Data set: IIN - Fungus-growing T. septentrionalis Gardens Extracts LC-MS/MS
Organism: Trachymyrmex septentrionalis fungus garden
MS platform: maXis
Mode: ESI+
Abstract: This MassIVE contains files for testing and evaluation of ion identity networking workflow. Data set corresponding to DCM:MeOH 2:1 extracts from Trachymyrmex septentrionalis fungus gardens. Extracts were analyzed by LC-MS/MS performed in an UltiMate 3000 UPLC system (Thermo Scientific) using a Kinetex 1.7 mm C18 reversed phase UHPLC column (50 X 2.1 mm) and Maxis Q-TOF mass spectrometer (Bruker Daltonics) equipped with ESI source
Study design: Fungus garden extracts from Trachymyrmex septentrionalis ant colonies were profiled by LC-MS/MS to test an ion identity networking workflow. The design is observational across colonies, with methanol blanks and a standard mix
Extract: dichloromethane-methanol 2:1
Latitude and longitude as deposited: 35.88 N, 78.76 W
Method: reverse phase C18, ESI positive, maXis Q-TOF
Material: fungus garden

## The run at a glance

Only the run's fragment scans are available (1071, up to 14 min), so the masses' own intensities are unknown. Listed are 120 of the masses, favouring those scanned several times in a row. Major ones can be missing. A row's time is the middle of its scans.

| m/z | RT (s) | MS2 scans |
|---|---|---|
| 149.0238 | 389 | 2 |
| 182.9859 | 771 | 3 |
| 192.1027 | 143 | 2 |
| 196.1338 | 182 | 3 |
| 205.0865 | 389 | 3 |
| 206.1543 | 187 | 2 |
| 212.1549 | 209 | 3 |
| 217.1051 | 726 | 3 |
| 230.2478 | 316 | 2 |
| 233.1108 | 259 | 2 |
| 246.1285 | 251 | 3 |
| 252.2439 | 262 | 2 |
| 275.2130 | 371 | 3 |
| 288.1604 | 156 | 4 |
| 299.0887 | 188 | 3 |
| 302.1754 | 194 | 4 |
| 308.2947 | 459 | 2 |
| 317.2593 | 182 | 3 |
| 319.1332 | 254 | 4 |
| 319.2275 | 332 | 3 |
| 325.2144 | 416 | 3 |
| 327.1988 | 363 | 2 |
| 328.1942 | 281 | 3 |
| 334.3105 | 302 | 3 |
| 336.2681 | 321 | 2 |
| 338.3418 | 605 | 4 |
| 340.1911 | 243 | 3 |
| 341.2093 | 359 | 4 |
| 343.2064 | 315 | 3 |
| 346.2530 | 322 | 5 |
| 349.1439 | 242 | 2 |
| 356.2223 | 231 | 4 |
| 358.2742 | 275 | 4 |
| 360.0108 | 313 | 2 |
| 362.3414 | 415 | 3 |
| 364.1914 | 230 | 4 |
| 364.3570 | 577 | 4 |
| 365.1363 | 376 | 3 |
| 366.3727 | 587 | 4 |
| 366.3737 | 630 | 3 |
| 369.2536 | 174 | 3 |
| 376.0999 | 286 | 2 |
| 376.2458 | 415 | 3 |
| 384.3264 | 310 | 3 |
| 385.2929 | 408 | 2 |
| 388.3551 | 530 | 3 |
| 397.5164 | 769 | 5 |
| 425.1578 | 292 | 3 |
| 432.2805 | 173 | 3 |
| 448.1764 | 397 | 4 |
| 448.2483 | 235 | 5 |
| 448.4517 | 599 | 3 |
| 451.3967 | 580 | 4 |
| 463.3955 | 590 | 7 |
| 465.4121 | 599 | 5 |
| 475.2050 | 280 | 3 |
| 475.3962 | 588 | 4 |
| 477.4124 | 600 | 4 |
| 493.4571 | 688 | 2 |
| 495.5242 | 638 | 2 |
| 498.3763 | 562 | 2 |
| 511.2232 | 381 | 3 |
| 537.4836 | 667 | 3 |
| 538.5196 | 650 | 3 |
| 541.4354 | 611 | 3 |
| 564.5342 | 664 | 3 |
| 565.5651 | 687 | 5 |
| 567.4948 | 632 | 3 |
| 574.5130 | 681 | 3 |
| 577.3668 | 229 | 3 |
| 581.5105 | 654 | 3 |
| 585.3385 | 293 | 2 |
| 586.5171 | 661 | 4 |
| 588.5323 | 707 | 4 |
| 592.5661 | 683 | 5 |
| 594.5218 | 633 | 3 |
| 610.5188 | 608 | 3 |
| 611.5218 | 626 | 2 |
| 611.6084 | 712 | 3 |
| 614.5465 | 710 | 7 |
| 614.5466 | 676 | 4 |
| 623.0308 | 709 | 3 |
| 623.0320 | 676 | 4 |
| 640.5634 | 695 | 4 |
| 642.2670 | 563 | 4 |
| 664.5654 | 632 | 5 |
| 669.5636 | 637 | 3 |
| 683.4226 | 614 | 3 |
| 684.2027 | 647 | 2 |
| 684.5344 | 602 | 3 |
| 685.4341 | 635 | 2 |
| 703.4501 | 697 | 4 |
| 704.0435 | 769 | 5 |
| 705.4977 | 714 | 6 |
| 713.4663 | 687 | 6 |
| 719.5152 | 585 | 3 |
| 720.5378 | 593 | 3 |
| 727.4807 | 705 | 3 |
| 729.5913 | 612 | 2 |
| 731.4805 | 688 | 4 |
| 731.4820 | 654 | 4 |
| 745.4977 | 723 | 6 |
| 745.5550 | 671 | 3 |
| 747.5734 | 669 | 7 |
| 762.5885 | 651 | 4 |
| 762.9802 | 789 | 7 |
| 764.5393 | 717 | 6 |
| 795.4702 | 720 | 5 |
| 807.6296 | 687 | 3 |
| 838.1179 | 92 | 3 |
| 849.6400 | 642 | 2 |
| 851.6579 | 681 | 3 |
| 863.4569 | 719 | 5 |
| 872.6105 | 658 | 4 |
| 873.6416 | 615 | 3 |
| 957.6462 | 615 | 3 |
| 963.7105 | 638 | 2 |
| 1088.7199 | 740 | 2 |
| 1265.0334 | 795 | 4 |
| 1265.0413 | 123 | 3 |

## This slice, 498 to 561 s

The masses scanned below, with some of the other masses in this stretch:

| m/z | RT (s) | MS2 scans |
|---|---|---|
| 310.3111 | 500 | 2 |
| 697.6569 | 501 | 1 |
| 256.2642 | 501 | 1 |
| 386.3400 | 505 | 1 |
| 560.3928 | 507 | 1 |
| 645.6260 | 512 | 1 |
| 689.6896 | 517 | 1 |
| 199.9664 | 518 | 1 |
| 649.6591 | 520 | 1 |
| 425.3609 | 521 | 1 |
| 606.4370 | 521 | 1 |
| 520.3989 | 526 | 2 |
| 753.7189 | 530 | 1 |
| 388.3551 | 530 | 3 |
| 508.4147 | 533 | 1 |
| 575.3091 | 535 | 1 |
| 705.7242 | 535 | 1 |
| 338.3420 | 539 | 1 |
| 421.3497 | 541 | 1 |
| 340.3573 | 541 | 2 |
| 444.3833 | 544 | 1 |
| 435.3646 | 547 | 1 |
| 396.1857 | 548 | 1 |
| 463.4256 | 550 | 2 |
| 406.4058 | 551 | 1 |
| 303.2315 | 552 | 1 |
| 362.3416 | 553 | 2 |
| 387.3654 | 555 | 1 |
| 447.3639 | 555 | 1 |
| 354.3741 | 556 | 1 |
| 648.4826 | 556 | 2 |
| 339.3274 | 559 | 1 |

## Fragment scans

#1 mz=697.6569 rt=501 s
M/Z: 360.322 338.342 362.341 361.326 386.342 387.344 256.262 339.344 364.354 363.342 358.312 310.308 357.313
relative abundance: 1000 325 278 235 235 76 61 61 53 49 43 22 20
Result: Tentatively N-cyclohexylhexadecanamide, CCCCCCCCCCCCCCCC(=O)NC1CCCCC1 or a related isomer (C22H43NO, [2M+Na]+). This ion alone may not settle the call. Estimated probability 0.51.
Peak assignments:
  386.342: C24H45NNaO+
  360.322: C22H43NNaO+
  358.312: C24H40NO+
  338.342: C22H44NO+
  256.262: C16H34NO+

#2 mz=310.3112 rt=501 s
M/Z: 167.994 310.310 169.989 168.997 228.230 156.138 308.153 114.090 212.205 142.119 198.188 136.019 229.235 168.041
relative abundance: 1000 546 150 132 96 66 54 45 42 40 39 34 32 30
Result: Ion formula C20H40NO+; adduct and structure open. A better scan would help confirm this. Much of the strong signal is not assigned to this ion.

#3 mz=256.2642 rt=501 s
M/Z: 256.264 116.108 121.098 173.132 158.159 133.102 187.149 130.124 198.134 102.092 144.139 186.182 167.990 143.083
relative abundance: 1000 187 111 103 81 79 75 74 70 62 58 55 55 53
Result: Small ions: 130.124 C7H16NO+, 116.108 C6H14NO+.

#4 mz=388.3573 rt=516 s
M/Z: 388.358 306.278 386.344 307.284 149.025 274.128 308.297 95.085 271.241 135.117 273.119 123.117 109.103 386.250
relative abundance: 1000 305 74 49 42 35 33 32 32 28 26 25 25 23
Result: Best ion formula, uncertain: C26H46NO+. Estimated probability 0.62.
Peak assignments:
  388.358: precursor
  308.297: C20H38NO+ loss of C6H8
  306.278: C20H36NO+ loss of C6H10
  271.241: C20H31+
  135.117: C10H15+
  123.117: C9H15+
  95.085: C7H11+
Ranked candidates for C26H45NO [M+H]+:
  CC(CCC(C)(C)N)C1CCC2C3CC=C4CC(O)CCC4(C)C3CCC12C: 0.08
  25-Azacholesterol, CC(CCCN(C)C)C1CCC2C3CC=C4CC(O)CCC4(C)C3CCC12C: 0.06
  CNC1CCC2C(=CCC3C2CCC2(C)C(C(C)CCC(C)(C)O)CCC32)C1: 0.05
  CC(C)CCNC(C)C1CCC2C3CC=C4CC(O)CCC4(C)C3CCC12C: 0.04
  CC(C)CCCN(C)C1CCC2C3CC=C4CC(O)CCC4(C)C3CCC21C: 0.03
  none of these: 0.74

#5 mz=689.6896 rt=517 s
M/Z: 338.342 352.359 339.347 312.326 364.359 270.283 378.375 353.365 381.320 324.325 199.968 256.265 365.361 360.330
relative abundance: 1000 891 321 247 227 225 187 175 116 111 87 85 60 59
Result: Ranked ion formulas (unconfirmed): C45H89N2O2+ 0.66. The first would be C45H88N2O2 as [M+H]+. Assuming C45H89N2O2+: assigned product ions: 378.375 C25H48NO+, 364.359 C24H46NO+, 352.359 C23H46NO+, 338.342 C22H44NO+, 324.325 C21H42NO+, 312.326 C20H42NO+, 256.265 C16H34NO+.

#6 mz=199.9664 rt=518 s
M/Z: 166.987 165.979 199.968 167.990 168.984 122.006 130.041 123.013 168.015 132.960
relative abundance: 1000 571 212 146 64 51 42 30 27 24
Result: Likely formula C7H5NS3 ([M+H]+, ion C7H6NS3+). Estimated probability 0.99.
Peak assignments:
  199.968: precursor
  165.979: C7H4NS2+ loss of H2S
  122.006: C6H4NS+ loss of CH2S2
Ranked candidates for C7H5NS3 [M+H]+:
  2-(disulfanyl)-1,3-benzothiazole, SSc1nc2ccccc2s1: 0.32
  none of these: 0.68

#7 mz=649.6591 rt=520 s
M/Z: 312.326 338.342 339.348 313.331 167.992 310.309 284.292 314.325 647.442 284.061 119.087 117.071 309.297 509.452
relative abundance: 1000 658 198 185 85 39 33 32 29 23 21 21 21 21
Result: Best ion formula, uncertain: C42H85N2O2+. Estimated probability 0.71. Class: Fatty Acyls.
Peak assignments:
  338.342: C22H44NO+
  312.326: C20H42NO+

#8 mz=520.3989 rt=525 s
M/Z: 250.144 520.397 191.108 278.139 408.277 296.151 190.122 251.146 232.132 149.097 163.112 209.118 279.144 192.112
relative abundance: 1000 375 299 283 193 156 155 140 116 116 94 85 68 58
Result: Ranked ion formulas (unconfirmed): C31H54NO5+ 0.78. Assuming C31H54NO5+: fragments: 408.277 C23H38NO5+, 296.151 C15H22NO5+, 278.139 C15H20NO4+, 250.144 C14H20NO3+, 232.132 C14H18NO2+, 209.118 C12H17O3+, 191.108 C12H15O2+, 190.122 C12H16NO+, 163.112 C11H15O+, 149.097 C10H13O+.

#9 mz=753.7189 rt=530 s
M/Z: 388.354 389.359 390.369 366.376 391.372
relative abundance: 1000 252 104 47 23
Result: Best ion formula, uncertain: C48H94N2NaO2+. Estimated probability 0.54.
Peak assignments:
  366.376: C24H48NO+

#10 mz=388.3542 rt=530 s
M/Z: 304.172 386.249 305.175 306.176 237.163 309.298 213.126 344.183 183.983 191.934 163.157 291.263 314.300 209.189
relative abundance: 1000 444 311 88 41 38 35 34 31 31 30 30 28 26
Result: Best ion formula, uncertain: C26H46NO+. A better scan would help confirm this. Much of the strong signal is not assigned to this ion.

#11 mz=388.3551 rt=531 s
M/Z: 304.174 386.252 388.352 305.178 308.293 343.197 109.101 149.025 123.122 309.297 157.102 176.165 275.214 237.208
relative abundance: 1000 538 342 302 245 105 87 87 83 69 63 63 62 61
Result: Ion formula C24H47NNaO+; adduct and structure open. This ion alone may not settle the call. Much of the strong signal is not assigned to this ion.

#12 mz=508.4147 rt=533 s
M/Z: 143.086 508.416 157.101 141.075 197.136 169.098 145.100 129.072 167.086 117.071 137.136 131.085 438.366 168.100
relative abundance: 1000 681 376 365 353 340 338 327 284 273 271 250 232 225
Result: Small ions: 157.101 C12H13+, 143.086 C11H11+, 131.085 C10H11+, 117.071 C9H9+.

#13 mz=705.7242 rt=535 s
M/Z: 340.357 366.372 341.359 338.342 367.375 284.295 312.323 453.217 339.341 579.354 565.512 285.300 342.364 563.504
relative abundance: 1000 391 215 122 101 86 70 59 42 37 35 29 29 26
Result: Best ion formula, uncertain: C46H93N2O2+. Estimated probability 0.82. Class: Fatty Acyls.
Peak assignments:
  366.372: C24H48NO+
  340.357: C22H46NO+
  338.342: C22H44NO+
  312.323: C20H42NO+
  284.295: C18H38NO+
Ranked candidates:
  CCCCCCCCCCCCCCCCCCCCCC(=O)NC(C)[N+](C)(C)C(=O)CCCCCCCCCCCCCCCCCCC as [M]+ (in silico): 0.12
  N-[1-(docosanoylamino)ethyl]docosanamide, CCCCCCCCCCCCCCCCCCCCCC(=O)NC(C)NC(=O)CCCCCCCCCCCCCCCCCCCCC as [M+H]+: 0.10
  none of these: 0.78

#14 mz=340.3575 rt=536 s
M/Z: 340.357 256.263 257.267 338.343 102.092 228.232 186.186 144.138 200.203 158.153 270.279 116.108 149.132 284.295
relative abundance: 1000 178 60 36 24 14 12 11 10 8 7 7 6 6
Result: Tentatively N-hexylhexadecanamide, CCCCCCCCCCCCCCCC(=O)NCCCCCC or a related isomer (C22H45NO, [M+H]+). Estimated probability 0.65.
Peak assignments:
  340.357: precursor
  270.279: C17H36NO+ loss of C5H10
  256.263: C16H34NO+ loss of C6H12
  228.232: C14H30NO+
  186.186: C11H24NO+
  158.153: C9H20NO+
  144.138: C8H18NO+
  102.092: C5H12NO+

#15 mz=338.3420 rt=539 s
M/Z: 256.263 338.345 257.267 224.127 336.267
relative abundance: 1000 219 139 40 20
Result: [M+H]+ of C22H43NO; probably N-cyclohexylhexadecanamide, CCCCCCCCCCCCCCCC(=O)NC1CCCCC1 or a near isomer. Estimated probability 0.74. Class: Fatty Acyls.
Peak assignments:
  338.345: precursor
  256.263: C16H34NO+ loss of C6H10

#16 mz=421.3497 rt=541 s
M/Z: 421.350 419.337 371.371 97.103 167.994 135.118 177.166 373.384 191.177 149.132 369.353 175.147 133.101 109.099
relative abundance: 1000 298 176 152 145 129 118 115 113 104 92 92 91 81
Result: Small ions: 135.118 C10H15+, 133.101 C10H13+.

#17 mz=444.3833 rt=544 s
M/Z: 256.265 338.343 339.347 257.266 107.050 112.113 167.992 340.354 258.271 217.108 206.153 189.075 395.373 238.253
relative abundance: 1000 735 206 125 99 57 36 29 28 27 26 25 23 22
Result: Ranked ion formulas (unconfirmed): C29H50NO2+ 0.78. The first would be C29H49NO2 as [M+H]+. Assuming C29H50NO2+: assigned product ions: 338.343 C22H44NO+, 256.265 C16H34NO+, 112.113 C7H14N+, 107.050 C7H7O+.

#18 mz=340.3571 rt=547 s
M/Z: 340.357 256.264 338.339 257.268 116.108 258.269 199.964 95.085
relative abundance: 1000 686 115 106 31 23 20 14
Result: Likely formula C22H45NO ([M+H]+, ion C22H46NO+). A better scan would help confirm this. Estimated probability 0.85.
Peak assignments:
  340.357: precursor
  256.264: C16H34NO+ loss of C6H12
  116.108: C6H14NO+
Ranked candidates for C22H45NO [M+H]+:
  N-hexylhexadecanamide, CCCCCCCCCCCCCCCC(=O)NCCCCCC: 0.35
  none of these: 0.65

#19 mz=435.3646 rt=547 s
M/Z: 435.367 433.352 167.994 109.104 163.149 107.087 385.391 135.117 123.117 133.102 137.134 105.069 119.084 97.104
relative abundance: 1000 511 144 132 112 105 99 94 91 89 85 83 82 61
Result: Ranked ion formulas (unconfirmed): C24H51O6+ 0.09. Small ions: 163.149 C12H19+, 135.117 C10H15+, 133.102 C10H13+, 123.117 C9H15+, 107.087 C8H11+.

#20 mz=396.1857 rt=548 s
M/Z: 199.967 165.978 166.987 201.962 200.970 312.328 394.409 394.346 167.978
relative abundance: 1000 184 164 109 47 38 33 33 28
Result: Best ion formula, uncertain: C21H34NS3+. A better scan would help confirm this. Much of the strong signal is not assigned to this ion.

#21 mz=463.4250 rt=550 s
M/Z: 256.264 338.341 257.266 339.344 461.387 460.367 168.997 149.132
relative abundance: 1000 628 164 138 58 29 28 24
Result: Ranked ion formulas (unconfirmed): C29H55N2O2+ 0.29.

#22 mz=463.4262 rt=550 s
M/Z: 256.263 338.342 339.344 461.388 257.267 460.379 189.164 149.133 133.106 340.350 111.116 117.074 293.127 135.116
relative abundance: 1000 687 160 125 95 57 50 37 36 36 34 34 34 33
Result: Best ion formula, uncertain: C29H55N2O2+. Estimated probability 0.85.
Peak assignments:
  338.342: C22H44NO+
  256.263: C16H34NO+
  189.164: C14H21+
Ranked candidates for C29H54N2O2 [M+H]+:
  N-cyclohexyl-N-(cyclohexylcarbamoyl)hexadecanamide, CCCCCCCCCCCCCCCC(=O)N(C(=O)NC1CCCCC1)C1CCCCC1: 0.31
  none of these: 0.69

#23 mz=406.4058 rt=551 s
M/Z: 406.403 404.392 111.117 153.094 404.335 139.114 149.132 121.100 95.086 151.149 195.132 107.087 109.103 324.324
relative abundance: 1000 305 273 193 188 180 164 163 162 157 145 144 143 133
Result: Small ions: 151.149 C11H19+, 149.132 C11H17+, 111.117 C8H15+, 95.086 C7H11+.

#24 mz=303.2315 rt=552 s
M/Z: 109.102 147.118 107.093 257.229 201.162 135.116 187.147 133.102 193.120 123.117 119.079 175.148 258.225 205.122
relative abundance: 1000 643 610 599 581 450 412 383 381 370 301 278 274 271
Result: Ion formula C20H31O2+; adduct and structure open. Estimated probability 1.00.
Peak assignments:
  205.122: C13H17O2+ loss of C7H14
  201.162: C15H21+
  187.147: C14H19+
  175.148: C13H19+
  147.118: C11H15+
  135.116: C10H15+
  133.102: C10H13+
  123.117: C9H15+
  109.102: C8H13+
Ranked candidates for C20H30O2 [M+H]+:
  (5xi,9xi,13alpha)-Pimara-7,15-dien-18-oic acid, C=CC1(C)CCC2C(=CCC3C(C)(C(=O)O)CCCC23C)C1: 0.45
  none of these: 0.55

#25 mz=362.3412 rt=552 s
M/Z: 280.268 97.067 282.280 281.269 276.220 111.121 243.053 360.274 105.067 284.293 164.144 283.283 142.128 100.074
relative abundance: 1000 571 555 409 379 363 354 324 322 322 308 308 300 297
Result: Best ion formula, uncertain: C24H44NO+. A better scan would help confirm this. Much of the strong signal is not assigned to this ion.

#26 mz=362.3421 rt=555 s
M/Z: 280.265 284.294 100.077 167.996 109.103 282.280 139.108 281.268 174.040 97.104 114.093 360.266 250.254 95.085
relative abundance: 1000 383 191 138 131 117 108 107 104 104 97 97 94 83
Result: Best ion formula, uncertain: C24H44NO+. Estimated probability 0.85.
Peak assignments:
  284.294: C18H38NO+ loss of C6H6
  282.280: C18H36NO+ loss of C6H8
  280.265: C18H34NO+ loss of C6H10
  250.254: C17H32N+
  95.085: C7H11+

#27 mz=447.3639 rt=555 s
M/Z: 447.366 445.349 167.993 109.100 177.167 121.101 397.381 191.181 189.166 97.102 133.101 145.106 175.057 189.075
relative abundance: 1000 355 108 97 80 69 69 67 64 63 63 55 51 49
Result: Small ions: 133.101 C10H13+, 121.101 C9H13+, 97.102 C7H13+.

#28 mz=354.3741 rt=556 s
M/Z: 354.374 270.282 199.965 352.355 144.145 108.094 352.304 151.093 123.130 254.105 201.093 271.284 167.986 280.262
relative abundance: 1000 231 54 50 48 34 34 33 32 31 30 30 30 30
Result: Best ion formula, uncertain: C23H48NO+. A better scan would help confirm this.

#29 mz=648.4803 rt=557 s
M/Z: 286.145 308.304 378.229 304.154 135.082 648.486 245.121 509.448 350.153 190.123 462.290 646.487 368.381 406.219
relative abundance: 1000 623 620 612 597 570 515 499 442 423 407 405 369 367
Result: No annotation.

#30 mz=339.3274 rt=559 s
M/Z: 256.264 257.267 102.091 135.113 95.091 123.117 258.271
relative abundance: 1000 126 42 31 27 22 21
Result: Best ion formula, uncertain: C22H43O2+. A better scan would help confirm this. Much of the strong signal is not assigned to this ion.

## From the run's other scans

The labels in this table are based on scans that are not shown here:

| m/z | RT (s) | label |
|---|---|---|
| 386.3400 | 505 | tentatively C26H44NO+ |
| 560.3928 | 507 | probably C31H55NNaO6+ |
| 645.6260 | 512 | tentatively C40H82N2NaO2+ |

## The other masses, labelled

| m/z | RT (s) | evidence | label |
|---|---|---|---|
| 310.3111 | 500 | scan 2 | probably C20H40NO+ (the spectrum may be mixed) |
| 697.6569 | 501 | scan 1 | tentatively N-cyclohexylhexadecanamide or an isomer, C22H43NO [2M+Na]+, usually a lab contaminant |
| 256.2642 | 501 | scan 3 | unknown |
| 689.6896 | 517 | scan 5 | unknown |
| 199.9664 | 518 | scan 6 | probably C7H5NS3 [M+H]+ |
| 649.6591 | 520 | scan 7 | tentatively C42H85N2O2+ |
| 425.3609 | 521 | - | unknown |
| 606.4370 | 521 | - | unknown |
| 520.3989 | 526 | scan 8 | unknown |
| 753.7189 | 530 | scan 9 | tentatively C48H94N2NaO2+ |
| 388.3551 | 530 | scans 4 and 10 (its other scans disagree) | tentatively C26H46NO+ |
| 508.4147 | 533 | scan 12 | unknown |
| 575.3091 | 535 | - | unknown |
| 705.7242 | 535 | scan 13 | tentatively C46H93N2O2+ |
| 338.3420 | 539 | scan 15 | likely N-cyclohexylhexadecanamide or an isomer, C22H43NO [M+H]+, usually a lab contaminant |
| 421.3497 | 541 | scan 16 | unknown |
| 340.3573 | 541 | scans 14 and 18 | tentatively N-hexylhexadecanamide or an isomer, C22H45NO [M+H]+, usually a lab contaminant |
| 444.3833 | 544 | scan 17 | unknown |
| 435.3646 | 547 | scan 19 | unknown |
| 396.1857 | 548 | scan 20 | tentatively C21H34NS3+ (the spectrum may be mixed) |
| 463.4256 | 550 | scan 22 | tentatively C29H55N2O2+ |
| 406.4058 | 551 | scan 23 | unknown |
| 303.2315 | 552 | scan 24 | C20H31O2+ |
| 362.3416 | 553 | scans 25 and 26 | tentatively C24H44NO+ (the spectrum may be mixed) |
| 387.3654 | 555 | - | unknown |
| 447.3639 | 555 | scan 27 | unknown |
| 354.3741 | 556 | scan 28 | tentatively C23H48NO+ |
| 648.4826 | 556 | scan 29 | unknown |
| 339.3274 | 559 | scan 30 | tentatively C22H43O2+ (the spectrum may be mixed) |